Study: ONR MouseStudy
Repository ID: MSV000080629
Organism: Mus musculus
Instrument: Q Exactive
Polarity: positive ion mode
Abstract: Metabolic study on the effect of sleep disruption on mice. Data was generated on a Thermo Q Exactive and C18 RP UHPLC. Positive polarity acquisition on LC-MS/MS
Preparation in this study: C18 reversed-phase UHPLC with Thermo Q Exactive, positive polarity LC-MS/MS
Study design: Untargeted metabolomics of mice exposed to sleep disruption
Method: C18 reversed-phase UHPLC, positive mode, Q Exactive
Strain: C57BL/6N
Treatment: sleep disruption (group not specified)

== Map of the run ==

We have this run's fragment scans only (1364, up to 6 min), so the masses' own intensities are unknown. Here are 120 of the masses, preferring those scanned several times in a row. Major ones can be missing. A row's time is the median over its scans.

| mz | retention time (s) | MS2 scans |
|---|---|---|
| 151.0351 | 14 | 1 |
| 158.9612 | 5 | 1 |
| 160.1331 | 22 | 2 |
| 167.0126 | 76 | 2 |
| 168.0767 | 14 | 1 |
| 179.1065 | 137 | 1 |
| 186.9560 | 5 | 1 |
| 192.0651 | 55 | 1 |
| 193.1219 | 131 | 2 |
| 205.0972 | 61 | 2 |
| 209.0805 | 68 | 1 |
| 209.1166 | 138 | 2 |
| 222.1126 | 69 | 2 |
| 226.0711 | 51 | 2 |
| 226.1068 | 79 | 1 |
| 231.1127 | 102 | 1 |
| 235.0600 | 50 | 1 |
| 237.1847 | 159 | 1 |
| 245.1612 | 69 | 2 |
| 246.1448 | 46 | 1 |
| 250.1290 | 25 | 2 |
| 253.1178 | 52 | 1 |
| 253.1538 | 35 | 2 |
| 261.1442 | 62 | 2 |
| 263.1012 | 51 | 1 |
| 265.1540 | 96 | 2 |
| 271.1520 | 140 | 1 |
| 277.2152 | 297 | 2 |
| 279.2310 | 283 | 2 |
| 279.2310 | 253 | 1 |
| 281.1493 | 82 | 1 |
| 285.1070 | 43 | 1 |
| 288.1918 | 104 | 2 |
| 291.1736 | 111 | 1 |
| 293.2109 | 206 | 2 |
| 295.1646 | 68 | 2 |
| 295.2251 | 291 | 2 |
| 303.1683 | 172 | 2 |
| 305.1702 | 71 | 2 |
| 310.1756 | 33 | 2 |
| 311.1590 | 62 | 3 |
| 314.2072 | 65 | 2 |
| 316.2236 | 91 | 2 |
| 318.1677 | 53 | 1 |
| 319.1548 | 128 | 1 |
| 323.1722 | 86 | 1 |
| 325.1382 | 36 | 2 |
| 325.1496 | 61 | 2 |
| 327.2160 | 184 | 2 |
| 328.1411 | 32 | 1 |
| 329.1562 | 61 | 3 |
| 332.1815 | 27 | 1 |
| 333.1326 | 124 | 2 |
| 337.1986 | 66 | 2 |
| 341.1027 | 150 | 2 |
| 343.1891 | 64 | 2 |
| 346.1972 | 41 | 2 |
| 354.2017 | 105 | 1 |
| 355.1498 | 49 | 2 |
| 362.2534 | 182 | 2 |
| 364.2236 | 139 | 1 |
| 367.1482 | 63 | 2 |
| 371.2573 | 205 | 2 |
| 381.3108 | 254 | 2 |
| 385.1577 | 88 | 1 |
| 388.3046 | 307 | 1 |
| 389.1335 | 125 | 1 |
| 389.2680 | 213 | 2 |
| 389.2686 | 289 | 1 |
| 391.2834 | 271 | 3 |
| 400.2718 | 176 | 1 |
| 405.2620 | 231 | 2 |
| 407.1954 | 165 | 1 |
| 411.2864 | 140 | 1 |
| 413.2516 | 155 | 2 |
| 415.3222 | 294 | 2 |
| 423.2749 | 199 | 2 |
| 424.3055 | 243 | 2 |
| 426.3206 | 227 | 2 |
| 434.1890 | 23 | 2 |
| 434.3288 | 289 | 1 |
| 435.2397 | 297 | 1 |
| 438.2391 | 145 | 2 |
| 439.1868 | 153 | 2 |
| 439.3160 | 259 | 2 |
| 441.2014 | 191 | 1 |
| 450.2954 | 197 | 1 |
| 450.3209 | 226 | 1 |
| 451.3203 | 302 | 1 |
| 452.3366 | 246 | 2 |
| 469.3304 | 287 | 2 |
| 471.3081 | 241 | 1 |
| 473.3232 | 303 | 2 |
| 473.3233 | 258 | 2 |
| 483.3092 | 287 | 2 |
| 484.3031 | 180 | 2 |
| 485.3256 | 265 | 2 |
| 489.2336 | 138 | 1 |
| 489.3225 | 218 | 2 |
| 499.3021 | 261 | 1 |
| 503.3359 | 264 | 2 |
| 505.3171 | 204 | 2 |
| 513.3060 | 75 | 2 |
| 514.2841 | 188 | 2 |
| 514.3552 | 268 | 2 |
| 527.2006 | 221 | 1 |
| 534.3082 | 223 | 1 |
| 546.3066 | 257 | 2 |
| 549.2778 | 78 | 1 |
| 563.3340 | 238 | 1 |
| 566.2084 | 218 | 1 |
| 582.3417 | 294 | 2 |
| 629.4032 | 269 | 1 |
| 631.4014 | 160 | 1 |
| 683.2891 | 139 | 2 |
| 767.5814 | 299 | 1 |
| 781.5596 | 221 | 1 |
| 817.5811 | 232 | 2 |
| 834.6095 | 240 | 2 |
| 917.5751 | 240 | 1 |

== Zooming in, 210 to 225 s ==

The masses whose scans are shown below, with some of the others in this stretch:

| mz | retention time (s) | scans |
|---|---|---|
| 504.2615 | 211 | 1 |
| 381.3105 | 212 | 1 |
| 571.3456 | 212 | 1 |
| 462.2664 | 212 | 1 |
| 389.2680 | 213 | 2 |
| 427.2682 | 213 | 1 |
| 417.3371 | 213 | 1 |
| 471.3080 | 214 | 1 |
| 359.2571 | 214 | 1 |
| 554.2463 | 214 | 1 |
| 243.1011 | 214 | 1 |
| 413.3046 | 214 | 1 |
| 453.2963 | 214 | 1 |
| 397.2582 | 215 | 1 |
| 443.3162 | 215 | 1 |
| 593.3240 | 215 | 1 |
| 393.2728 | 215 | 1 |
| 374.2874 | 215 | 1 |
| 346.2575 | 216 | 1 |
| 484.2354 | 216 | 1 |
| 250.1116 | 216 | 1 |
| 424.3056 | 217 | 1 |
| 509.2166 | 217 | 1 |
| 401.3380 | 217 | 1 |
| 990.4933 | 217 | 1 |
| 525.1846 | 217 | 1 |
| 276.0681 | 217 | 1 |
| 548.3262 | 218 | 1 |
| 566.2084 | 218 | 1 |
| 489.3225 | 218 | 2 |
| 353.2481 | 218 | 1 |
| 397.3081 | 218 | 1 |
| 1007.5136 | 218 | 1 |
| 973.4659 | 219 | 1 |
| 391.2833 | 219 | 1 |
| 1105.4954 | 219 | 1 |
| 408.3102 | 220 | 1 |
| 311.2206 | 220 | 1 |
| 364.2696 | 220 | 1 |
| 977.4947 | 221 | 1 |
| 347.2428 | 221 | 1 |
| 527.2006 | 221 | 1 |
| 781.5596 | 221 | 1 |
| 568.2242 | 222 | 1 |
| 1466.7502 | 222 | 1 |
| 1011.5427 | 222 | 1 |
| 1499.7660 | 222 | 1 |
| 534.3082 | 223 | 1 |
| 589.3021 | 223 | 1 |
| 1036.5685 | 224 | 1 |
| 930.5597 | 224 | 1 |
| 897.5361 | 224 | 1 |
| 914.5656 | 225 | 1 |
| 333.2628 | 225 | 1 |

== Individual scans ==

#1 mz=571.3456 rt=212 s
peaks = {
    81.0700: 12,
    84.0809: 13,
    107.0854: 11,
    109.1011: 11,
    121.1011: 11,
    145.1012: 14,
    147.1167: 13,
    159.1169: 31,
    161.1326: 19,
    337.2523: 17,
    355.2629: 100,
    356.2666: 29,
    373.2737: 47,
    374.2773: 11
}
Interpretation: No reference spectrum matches. No confident formula. Fragments with one fitting formula: 161.1326 C12H17+, 159.1169 C12H15+, 147.1167 C11H15+, 145.1012 C11H13+, 109.1011 C8H13+, 107.0854 C8H11+, 84.0809 C5H10N+, 81.0700 C6H9+.

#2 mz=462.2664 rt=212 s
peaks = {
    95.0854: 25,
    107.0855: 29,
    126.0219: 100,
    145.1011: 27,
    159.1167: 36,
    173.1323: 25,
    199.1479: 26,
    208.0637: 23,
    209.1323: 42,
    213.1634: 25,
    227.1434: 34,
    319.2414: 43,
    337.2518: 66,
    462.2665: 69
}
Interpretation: Ion formula probably C26H40NO4S+.
Assigned peaks: 95.0854: C7H11+; 107.0855: C8H11+; 126.0219: C2H8NO3S+; 145.1011: C11H13+; 159.1167: C12H15+; 173.1323: C13H17+; 199.1479: C15H19+; 208.0637: C7H14NO4S+; 209.1323: C16H17+; 213.1634: C16H21+; 227.1434: C16H19O+; 319.2414: C24H31+; 337.2518: C24H33O+; 462.2665: C26H40NO4S+ (precursor)

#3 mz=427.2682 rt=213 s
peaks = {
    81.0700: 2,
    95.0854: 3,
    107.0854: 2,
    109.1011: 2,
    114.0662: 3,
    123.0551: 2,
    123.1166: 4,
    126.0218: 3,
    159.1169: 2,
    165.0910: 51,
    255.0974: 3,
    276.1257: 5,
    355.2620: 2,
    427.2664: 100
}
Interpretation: Ion formula probably C23H39O7+. Another ion of the same compound would help confirm this.
Assigned peaks: 81.0700: C6H9+; 95.0854: C7H11+; 107.0854: C8H11+; 109.1011: C8H13+; 123.1166: C9H15+; 165.0910: C10H13O2+; 427.2664: C23H39O7+ (precursor)

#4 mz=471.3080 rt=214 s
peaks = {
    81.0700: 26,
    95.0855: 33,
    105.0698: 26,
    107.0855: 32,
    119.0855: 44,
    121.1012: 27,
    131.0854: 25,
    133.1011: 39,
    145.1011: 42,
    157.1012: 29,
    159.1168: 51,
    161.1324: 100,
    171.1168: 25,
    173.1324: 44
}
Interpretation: Likely formula C29H42O5 ([M+H]+, ion C29H43O5+).
Assigned peaks: 81.0700: C6H9+; 95.0855: C7H11+; 105.0698: C8H9+; 107.0855: C8H11+; 119.0855: C9H11+; 131.0854: C10H11+; 145.1011: C11H13+; 157.1012: C12H13+; 159.1168: C12H15+; 161.1324: C12H17+; 171.1168: C13H15+; 173.1324: C13H17+

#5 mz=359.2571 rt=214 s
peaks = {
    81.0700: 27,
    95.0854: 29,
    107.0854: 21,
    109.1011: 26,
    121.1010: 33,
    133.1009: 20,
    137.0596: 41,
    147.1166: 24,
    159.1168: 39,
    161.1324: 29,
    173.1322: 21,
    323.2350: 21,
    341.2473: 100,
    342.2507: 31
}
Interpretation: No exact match. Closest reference: Deoxycholic acid, CC(CCC(=O)O)C1CCC2C3CCC4CC(O)CCC4(C)C3CC(O)C12C ([M+H-H2O]+ 375.2894), shifted by -16.0313 (-CH4). That gives C23H35O3+. The scaffold is a hypothesis.
Assigned peaks: 81.0700: C6H9+; 95.0854: C7H11+; 107.0854: C8H11+; 109.1011: C8H13+; 147.1166: C11H15+; 159.1168: C12H15+; 161.1324: C12H17+; 173.1322: C13H17+; 323.2350: C23H31O+ (loss of 2 H2O); 341.2473: C23H33O2+ (loss of H2O)

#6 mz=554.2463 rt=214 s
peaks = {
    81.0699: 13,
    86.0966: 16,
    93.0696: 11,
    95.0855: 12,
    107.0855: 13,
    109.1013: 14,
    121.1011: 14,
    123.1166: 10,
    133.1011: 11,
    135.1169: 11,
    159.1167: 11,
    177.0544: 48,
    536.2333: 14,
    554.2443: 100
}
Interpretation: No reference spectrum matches. No confident formula. Fragments with one fitting formula: 159.1167 C12H15+, 135.1169 C10H15+, 123.1166 C9H15+, 109.1013 C8H13+, 107.0855 C8H11+, 95.0855 C7H11+, 93.0696 C7H9+, 86.0966 C5H12N+, 81.0699 C6H9+.

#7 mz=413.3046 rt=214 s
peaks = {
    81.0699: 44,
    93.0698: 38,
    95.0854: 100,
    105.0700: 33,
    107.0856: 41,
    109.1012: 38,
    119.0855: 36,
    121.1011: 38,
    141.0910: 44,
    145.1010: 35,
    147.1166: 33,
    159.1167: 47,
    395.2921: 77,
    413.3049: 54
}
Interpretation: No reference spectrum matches. No confident formula. Fragments with one fitting formula: 159.1167 C12H15+, 147.1166 C11H15+, 145.1010 C11H13+, 119.0855 C9H11+, 109.1012 C8H13+, 107.0856 C8H11+, 105.0700 C8H9+, 95.0854 C7H11+, 93.0698 C7H9+, 81.0699 C6H9+.

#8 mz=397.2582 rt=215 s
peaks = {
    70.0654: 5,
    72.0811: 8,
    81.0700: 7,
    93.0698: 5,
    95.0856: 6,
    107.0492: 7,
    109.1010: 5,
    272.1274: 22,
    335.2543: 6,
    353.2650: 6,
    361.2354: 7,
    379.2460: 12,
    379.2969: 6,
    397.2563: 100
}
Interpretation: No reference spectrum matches. No confident formula. Fragments with one fitting formula: 109.1010 C8H13+, 95.0856 C7H11+, 93.0698 C7H9+, 81.0700 C6H9+, 72.0811 C4H10N+, 70.0654 C4H8N+.

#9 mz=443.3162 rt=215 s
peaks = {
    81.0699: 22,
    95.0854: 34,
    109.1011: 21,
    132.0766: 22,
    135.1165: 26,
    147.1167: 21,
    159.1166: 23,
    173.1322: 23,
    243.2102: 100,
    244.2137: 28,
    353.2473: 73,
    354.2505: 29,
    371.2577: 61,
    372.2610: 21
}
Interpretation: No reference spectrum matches. No confident formula. Fragments with one fitting formula: 173.1322 C13H17+, 159.1166 C12H15+, 147.1167 C11H15+, 135.1165 C10H15+, 109.1011 C8H13+, 95.0854 C7H11+, 81.0699 C6H9+.

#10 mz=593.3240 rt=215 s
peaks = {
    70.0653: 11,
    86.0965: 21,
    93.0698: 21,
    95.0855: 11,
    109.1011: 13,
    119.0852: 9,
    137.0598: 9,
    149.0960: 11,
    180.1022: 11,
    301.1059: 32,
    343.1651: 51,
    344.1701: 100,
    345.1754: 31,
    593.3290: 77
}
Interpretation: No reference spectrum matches. No confident formula. Fragments with one fitting formula: 119.0852 C9H11+, 109.1011 C8H13+, 95.0855 C7H11+, 93.0698 C7H9+, 86.0965 C5H12N+, 70.0653 C4H8N+.

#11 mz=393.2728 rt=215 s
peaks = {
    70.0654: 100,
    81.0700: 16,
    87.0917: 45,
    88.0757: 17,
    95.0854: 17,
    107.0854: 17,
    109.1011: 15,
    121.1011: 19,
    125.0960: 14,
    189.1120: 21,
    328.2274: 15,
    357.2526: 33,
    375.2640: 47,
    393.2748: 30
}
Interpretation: Likely formula C22H36N2O4 ([M+H]+, ion C22H37N2O4+).
Assigned peaks: 70.0654: C4H8N+; 81.0700: C6H9+; 87.0917: C4H11N2+; 88.0757: C4H10NO+; 95.0854: C7H11+; 107.0854: C8H11+; 109.1011: C8H13+; 125.0960: C8H13O+; 189.1120: C9H17O4+; 328.2274: C21H30NO2+; 357.2526: C22H33N2O2+ (loss of 2 H2O); 375.2640: C22H35N2O3+ (loss of H2O); 393.2748: C22H37N2O4+ (precursor)

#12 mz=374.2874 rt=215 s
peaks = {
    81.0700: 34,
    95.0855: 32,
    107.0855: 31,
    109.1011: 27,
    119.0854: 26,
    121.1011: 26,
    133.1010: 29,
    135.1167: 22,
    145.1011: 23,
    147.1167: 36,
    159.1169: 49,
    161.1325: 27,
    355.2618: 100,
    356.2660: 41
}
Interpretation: Ion formula probably C20H40NO5+. A better scan would help confirm this.
Assigned peaks: 81.0700: C6H9+; 95.0855: C7H11+; 107.0855: C8H11+; 109.1011: C8H13+; 119.0854: C9H11+; 135.1167: C10H15+; 145.1011: C11H13+; 147.1167: C11H15+; 159.1169: C12H15+; 161.1325: C12H17+

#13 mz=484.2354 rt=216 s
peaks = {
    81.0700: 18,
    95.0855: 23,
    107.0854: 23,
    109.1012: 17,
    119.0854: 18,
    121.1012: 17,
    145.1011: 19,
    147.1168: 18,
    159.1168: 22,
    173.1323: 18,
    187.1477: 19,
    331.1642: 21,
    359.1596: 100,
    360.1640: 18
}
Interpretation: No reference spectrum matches. No confident formula. Fragments with one fitting formula: 173.1323 C13H17+, 159.1168 C12H15+, 147.1168 C11H15+, 145.1011 C11H13+, 119.0854 C9H11+, 109.1012 C8H13+, 107.0854 C8H11+, 95.0855 C7H11+, 81.0700 C6H9+.

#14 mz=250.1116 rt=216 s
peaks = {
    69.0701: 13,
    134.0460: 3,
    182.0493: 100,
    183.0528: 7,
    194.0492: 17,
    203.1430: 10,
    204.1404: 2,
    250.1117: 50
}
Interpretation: [M+H]+ of C11H15N5S; best candidate, uncertain: N-(3-methylbut-2-enyl)-2-methylsulfanyl-7H-purin-6-amine, CSc1nc(NCC=C(C)C)c2[nH]cnc2n1.
Structure candidates for C11H15N5S [M+H]+, most likely first: N-(3-methylbut-2-enyl)-2-methylsulfanyl-7H-purin-6-amine, CSc1nc(NCC=C(C)C)c2[nH]cnc2n1: 0.67; none of these: 0.33
Assigned peaks: 69.0701: C5H9+; 182.0493: C6H8N5S+ (loss of C5H8); 194.0492: C7H8N5S+ (loss of C4H8); 250.1117: C11H16N5S+ (precursor)

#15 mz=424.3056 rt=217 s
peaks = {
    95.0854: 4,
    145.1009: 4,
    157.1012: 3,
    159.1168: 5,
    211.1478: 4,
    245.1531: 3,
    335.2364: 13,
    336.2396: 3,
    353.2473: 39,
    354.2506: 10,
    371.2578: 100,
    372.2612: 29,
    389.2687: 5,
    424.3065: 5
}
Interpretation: [M+NH4]+ of C24H38O5; probably 3-Dehydrocholic acid, CC(CCC(=O)O)C1CCC2C3C(O)CC4CC(=O)CCC4(C)C3CC(O)C12C or a near isomer. Class: Steroids and steroid derivatives.
Structure candidates for C24H38O5 [M+NH4]+, most likely first: 3-Dehydrocholic acid, CC(CCC(=O)O)C1CCC2C3C(O)CC4CC(=O)CCC4(C)C3CC(O)C12C: 0.39; none of these: 0.61
Assigned peaks: 159.1168: C12H15+; 335.2364: C24H31O+; 353.2473: C24H33O2+; 371.2578: C24H35O3+ (loss of 2 H2O + NH3); 389.2687: C24H37O4+ (loss of H2O + NH3); 424.3065: C24H42NO5+ (precursor)

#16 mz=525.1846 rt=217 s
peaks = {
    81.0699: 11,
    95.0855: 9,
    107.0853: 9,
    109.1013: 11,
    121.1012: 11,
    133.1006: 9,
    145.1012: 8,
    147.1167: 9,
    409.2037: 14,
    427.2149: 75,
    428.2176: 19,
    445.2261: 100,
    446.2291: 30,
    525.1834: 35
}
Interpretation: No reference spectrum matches. No confident formula. Losses from the precursor: SO3 to 445.2261. Fragments with one fitting formula: 147.1167 C11H15+, 145.1012 C11H13+, 109.1013 C8H13+, 107.0853 C8H11+, 95.0855 C7H11+, 81.0699 C6H9+.

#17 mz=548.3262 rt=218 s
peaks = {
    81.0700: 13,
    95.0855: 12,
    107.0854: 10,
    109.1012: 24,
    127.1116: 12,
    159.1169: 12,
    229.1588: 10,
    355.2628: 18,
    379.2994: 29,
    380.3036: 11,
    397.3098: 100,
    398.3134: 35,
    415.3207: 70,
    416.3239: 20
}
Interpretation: Ion formula probably C27H50NO8S+.

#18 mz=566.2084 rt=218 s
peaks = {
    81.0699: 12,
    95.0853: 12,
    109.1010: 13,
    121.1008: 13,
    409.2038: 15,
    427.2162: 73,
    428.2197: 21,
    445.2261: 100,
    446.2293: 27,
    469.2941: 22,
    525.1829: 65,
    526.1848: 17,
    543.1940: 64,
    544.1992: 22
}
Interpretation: Ion formula probably C31H33O10+. What was isolated is the M+1 isotope of that ion.

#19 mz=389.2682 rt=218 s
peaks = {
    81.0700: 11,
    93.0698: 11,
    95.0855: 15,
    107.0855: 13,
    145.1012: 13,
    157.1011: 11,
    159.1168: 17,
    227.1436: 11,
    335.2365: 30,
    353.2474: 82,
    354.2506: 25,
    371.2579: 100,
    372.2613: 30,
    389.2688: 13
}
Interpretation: Elutes with scan 15, and together they fit one molecule, C24H38O5, as [M+NH4]+ there and [M+H-H2O]+ here. So this ion is probably C24H37O4+.
Structure candidates, most likely first: 3beta-Hydroxy-11-oxo-5beta-chol-8-en-24-oic Acid, CC(CCC(=O)O)C1CCC2C3=C(C(=O)CC21C)C1(C)CCC(O)CC1CC3 as [M+H]+: 0.04; 3,12-Diketocholanic acid, CC(CCC(=O)O)C1CCC2C3CCC4CC(=O)CCC4(C)C3CC(=O)C12C as [M+H]+: 0.04; 3beta,7alpha,12alpha-Trihydroxychol-5-en-24-oic Acid, CC(CCC(=O)O)C1CCC2C3C(O)C=C4CC(O)CCC4(C)C3CC(O)C12C as [M+H-H2O]+: 0.03; none of these: 0.89
Assigned peaks: 81.0700: C6H9+; 93.0698: C7H9+; 95.0855: C7H11+; 107.0855: C8H11+; 145.1012: C11H13+; 157.1011: C12H13+; 159.1168: C12H15+; 227.1436: C16H19O+; 335.2365: C24H31O+ (loss of 3 H2O); 353.2474: C24H33O2+ (loss of 2 H2O); 371.2579: C24H35O3+ (loss of H2O); 389.2688: C24H37O4+ (precursor)

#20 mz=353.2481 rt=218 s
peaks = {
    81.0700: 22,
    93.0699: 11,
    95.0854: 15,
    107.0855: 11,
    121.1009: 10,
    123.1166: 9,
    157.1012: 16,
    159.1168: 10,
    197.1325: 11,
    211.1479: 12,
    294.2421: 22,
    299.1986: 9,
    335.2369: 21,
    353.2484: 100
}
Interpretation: Composition C24H33O2+; not identified further. Class: Steroids and steroid derivatives. May be an in-source fragment.
Assigned peaks: 81.0700: C6H9+; 93.0699: C7H9+; 95.0854: C7H11+; 107.0855: C8H11+; 123.1166: C9H15+; 157.1012: C12H13+; 159.1168: C12H15+; 197.1325: C15H17+; 211.1479: C16H19+; 299.1986: C20H27O2+ (loss of C4H6); 335.2369: C24H31O+ (loss of H2O); 353.2484: C24H33O2+ (precursor)

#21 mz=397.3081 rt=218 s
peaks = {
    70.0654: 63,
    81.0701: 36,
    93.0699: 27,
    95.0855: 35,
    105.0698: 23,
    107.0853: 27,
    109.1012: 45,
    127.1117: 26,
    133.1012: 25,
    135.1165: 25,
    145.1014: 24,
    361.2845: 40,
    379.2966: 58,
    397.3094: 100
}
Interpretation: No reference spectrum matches. No confident formula. Losses from the precursor: H2O to 379.2966. Fragments with one fitting formula: 145.1014 C11H13+, 135.1165 C10H15+, 109.1012 C8H13+, 107.0853 C8H11+, 105.0698 C8H9+, 95.0855 C7H11+, 93.0699 C7H9+, 81.0701 C6H9+, 70.0654 C4H8N+.

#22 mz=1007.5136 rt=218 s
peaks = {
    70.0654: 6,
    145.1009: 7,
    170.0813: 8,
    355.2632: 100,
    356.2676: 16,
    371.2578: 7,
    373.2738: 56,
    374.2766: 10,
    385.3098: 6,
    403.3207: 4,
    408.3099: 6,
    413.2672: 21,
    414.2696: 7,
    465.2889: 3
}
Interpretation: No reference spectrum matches. No confident formula. Fragments with one fitting formula: 145.1009 C11H13+, 70.0654 C4H8N+.

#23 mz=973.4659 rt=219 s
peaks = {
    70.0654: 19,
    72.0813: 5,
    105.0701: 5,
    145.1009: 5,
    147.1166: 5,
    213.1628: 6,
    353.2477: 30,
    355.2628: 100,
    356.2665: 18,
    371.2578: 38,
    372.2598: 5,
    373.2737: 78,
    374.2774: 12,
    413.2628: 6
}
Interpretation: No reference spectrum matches. No confident formula. Fragments with one fitting formula: 147.1166 C11H15+, 72.0813 C4H10N+, 70.0654 C4H8N+.

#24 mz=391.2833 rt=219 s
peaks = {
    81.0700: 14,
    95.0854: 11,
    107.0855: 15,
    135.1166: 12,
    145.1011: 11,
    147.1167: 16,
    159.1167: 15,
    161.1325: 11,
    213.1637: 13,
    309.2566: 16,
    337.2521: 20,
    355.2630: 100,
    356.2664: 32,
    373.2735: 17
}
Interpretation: [M+H]+ of C24H38O4; probably 12-Ketolithocholic acid, CC(CCC(=O)O)C1CCC2C3CCC4CC(O)CCC4(C)C3CC(=O)C12C or a near isomer. Class: Steroids and steroid derivatives.
Structure candidates for C24H38O4 [M+H]+, most likely first: 12-Ketolithocholic acid, CC(CCC(=O)O)C1CCC2C3CCC4CC(O)CCC4(C)C3CC(=O)C12C: 0.29; CC(CCC(=O)O)C1CCC2C3CCC4CCCCC4(C)C3C(=O)C(O)C12C: 0.07; 3beta-Hydroxy-11-oxo-5beta-cholan-24-oic Acid, CC(CCC(=O)O)C1CCC2C3CCC4CC(O)CCC4(C)C3C(=O)CC12C: 0.04; 3a,7k-chenodeoxy-cholic-acid, CC(CCC(=O)O)C1CCC2C3C(=O)CC4CC(O)CCC4(C)C3CCC12C: 0.04; 7beta-Hydroxy-12-oxo-5beta-cholan-24-oic Acid, CC(CCC(=O)O)C1CCC2C3C(O)CC4CCCCC4(C)C3CC(=O)C12C: 0.04; none of these: 0.52
Assigned peaks: 81.0700: C6H9+; 95.0854: C7H11+; 107.0855: C8H11+; 135.1166: C10H15+; 145.1011: C11H13+; 147.1167: C11H15+; 159.1167: C12H15+; 161.1325: C12H17+; 213.1637: C16H21+; 309.2566: C23H33+; 337.2521: C24H33O+ (loss of 3 H2O); 355.2630: C24H35O2+ (loss of 2 H2O); 373.2735: C24H37O3+ (loss of H2O)

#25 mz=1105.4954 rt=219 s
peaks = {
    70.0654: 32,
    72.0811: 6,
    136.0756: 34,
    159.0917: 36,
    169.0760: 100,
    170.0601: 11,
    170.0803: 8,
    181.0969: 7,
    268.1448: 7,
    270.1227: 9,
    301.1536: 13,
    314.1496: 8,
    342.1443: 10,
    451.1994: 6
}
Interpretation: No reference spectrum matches. No confident formula. Fragments with one fitting formula: 159.0917 C10H11N2+, 72.0811 C4H10N+, 70.0654 C4H8N+.

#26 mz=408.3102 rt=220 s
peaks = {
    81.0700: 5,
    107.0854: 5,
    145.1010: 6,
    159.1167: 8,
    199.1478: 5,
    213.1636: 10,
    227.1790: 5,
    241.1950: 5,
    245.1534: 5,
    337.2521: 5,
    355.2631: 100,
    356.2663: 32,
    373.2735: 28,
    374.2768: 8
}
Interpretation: Appears at about the same time as scan 24, and the two masses fit one molecule, C24H38O4, as [M+H]+ there and [M+NH4]+ here. From this scan alone: Tentatively 7alpha-hydroxy-3-oxo-5beta-cholan-24-oate, CC(CCC(=O)O)C1CCC2C3C(O)CC4CC(=O)CCC4(C)C3CCC12C or a related isomer (C24H38O4, [M+NH4]+). Class: Steroids and steroid derivatives.
Assigned peaks: 81.0700: C6H9+; 107.0854: C8H11+; 145.1010: C11H13+; 159.1167: C12H15+; 199.1478: C15H19+; 213.1636: C16H21+; 337.2521: C24H33O+; 355.2631: C24H35O2+ (loss of 2 H2O + NH3); 373.2735: C24H37O3+ (loss of H2O + NH3)

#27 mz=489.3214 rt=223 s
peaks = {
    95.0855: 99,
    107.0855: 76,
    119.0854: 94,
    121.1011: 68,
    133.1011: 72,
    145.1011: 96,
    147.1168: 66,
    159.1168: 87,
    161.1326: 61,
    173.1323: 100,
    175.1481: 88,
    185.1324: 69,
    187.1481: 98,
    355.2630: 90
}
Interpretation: Likely formula C29H44O6 ([M+H]+, ion C29H45O6+).
Structure candidates for C29H44O6 [M+H]+, most likely first: CC1(C)CCC2(C(=O)O)CCC3=C(CCC4C3(C)CCC3C4(C)CC(O)C(O)C3(C)C(=O)O)C2C1: 0.16; none of these: 0.84
Assigned peaks: 95.0855: C7H11+; 107.0855: C8H11+; 119.0854: C9H11+; 145.1011: C11H13+; 147.1168: C11H15+; 159.1168: C12H15+; 161.1326: C12H17+; 173.1323: C13H17+; 175.1481: C13H19+; 185.1324: C14H17+; 187.1481: C14H19+; 355.2630: C24H35O2+

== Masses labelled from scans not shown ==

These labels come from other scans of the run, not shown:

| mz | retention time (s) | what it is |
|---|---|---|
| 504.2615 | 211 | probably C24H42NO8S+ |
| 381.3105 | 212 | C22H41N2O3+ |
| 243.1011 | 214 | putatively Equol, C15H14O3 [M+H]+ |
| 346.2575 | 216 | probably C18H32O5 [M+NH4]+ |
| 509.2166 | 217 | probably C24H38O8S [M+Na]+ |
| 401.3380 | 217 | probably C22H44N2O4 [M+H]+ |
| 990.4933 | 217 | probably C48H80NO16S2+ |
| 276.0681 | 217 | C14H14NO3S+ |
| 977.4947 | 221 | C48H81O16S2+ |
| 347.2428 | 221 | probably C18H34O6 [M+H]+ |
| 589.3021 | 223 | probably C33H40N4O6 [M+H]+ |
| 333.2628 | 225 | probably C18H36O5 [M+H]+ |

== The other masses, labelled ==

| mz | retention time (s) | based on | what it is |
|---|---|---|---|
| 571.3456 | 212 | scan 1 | no label |
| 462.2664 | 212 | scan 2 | tentatively C26H40NO4S+ |
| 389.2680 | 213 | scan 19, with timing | probably [M+H-H2O]+ of the molecule that gives 424.3056 (likely 3-Dehydrocholic acid or an isomer) |
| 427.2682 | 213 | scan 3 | tentatively C23H39O7+ |
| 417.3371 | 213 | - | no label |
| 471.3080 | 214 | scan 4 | probably C29H42O5 [M+H]+ |
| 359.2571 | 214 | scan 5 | C23H35O3+ |
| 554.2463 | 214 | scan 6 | no label |
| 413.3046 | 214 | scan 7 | no label |
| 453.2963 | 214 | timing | probably [M+H-H2O]+ of the molecule that gives 471.3080 (C29H42O5) |
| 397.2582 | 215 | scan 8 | no label |
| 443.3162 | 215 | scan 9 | no label |
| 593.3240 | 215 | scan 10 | no label |
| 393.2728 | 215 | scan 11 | probably C22H36N2O4 [M+H]+ |
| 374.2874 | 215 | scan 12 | tentatively C20H40NO5+ |
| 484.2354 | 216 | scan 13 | no label |
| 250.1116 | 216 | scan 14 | tentatively N-(3-methylbut-2-enyl)-2-methylsulfanyl-7H-purin-6-amine, C11H15N5S [M+H]+ |
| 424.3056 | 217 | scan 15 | likely 3-Dehydrocholic acid or an isomer, C24H38O5 [M+NH4]+ |
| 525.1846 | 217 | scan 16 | no label |
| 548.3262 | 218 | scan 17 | tentatively C27H50NO8S+ |
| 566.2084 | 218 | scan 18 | perhaps an isotope peak of C31H33O10+ |
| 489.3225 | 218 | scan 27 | probably C29H44O6 [M+H]+ |
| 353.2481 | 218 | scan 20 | C24H33O2+ |
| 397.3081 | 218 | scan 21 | no label |
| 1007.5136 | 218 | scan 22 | no label |
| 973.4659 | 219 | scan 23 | no label |
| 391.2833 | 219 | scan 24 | likely 12-Ketolithocholic acid or an isomer, C24H38O4 [M+H]+ |
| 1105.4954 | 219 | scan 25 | no label |
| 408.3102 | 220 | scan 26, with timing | tentatively 7alpha-hydroxy-3-oxo-5beta-cholan-24-oate or an isomer, C24H38O4 [M+NH4]+, though it may just be [M+NH4]+ of the molecule that gives 391.2833 (likely 12-Ketolithocholic acid or an isomer) |
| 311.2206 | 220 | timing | probably [M+H-2H2O]+ of the molecule that gives 347.2428 (C18H34O6) |
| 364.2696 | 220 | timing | probably [M+NH4]+ of the molecule that gives 347.2428 (C18H34O6) |
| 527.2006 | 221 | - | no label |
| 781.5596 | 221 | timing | probably [2M+H]+ of the molecule that gives 391.2833 (likely 12-Ketolithocholic acid or an isomer) |
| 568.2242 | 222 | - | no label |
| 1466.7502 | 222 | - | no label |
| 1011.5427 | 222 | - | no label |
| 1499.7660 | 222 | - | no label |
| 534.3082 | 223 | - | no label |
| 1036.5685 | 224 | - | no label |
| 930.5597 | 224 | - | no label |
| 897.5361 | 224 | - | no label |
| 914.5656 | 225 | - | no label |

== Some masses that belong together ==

- At 214 s, 2 masses probably come from one molecule, C29H42O5: 471.3080 [M+H]+ and 453.2963 [M+H-H2O]+.
- At 217 s, 2 masses probably come from one molecule, likely 3-Dehydrocholic acid or an isomer (C24H38O5): 424.3056 [M+NH4]+ and 389.2680 [M+H-H2O]+.
- At 219 s, 2 masses probably come from one molecule, likely 12-Ketolithocholic acid or an isomer (C24H38O4): 391.2833 [M+H]+ and 781.5596 [2M+H]+.
- At 221 s, 3 masses probably come from one molecule, C18H34O6: 347.2428 [M+H]+, 364.2696 [M+NH4]+ and 311.2206 [M+H-2H2O]+.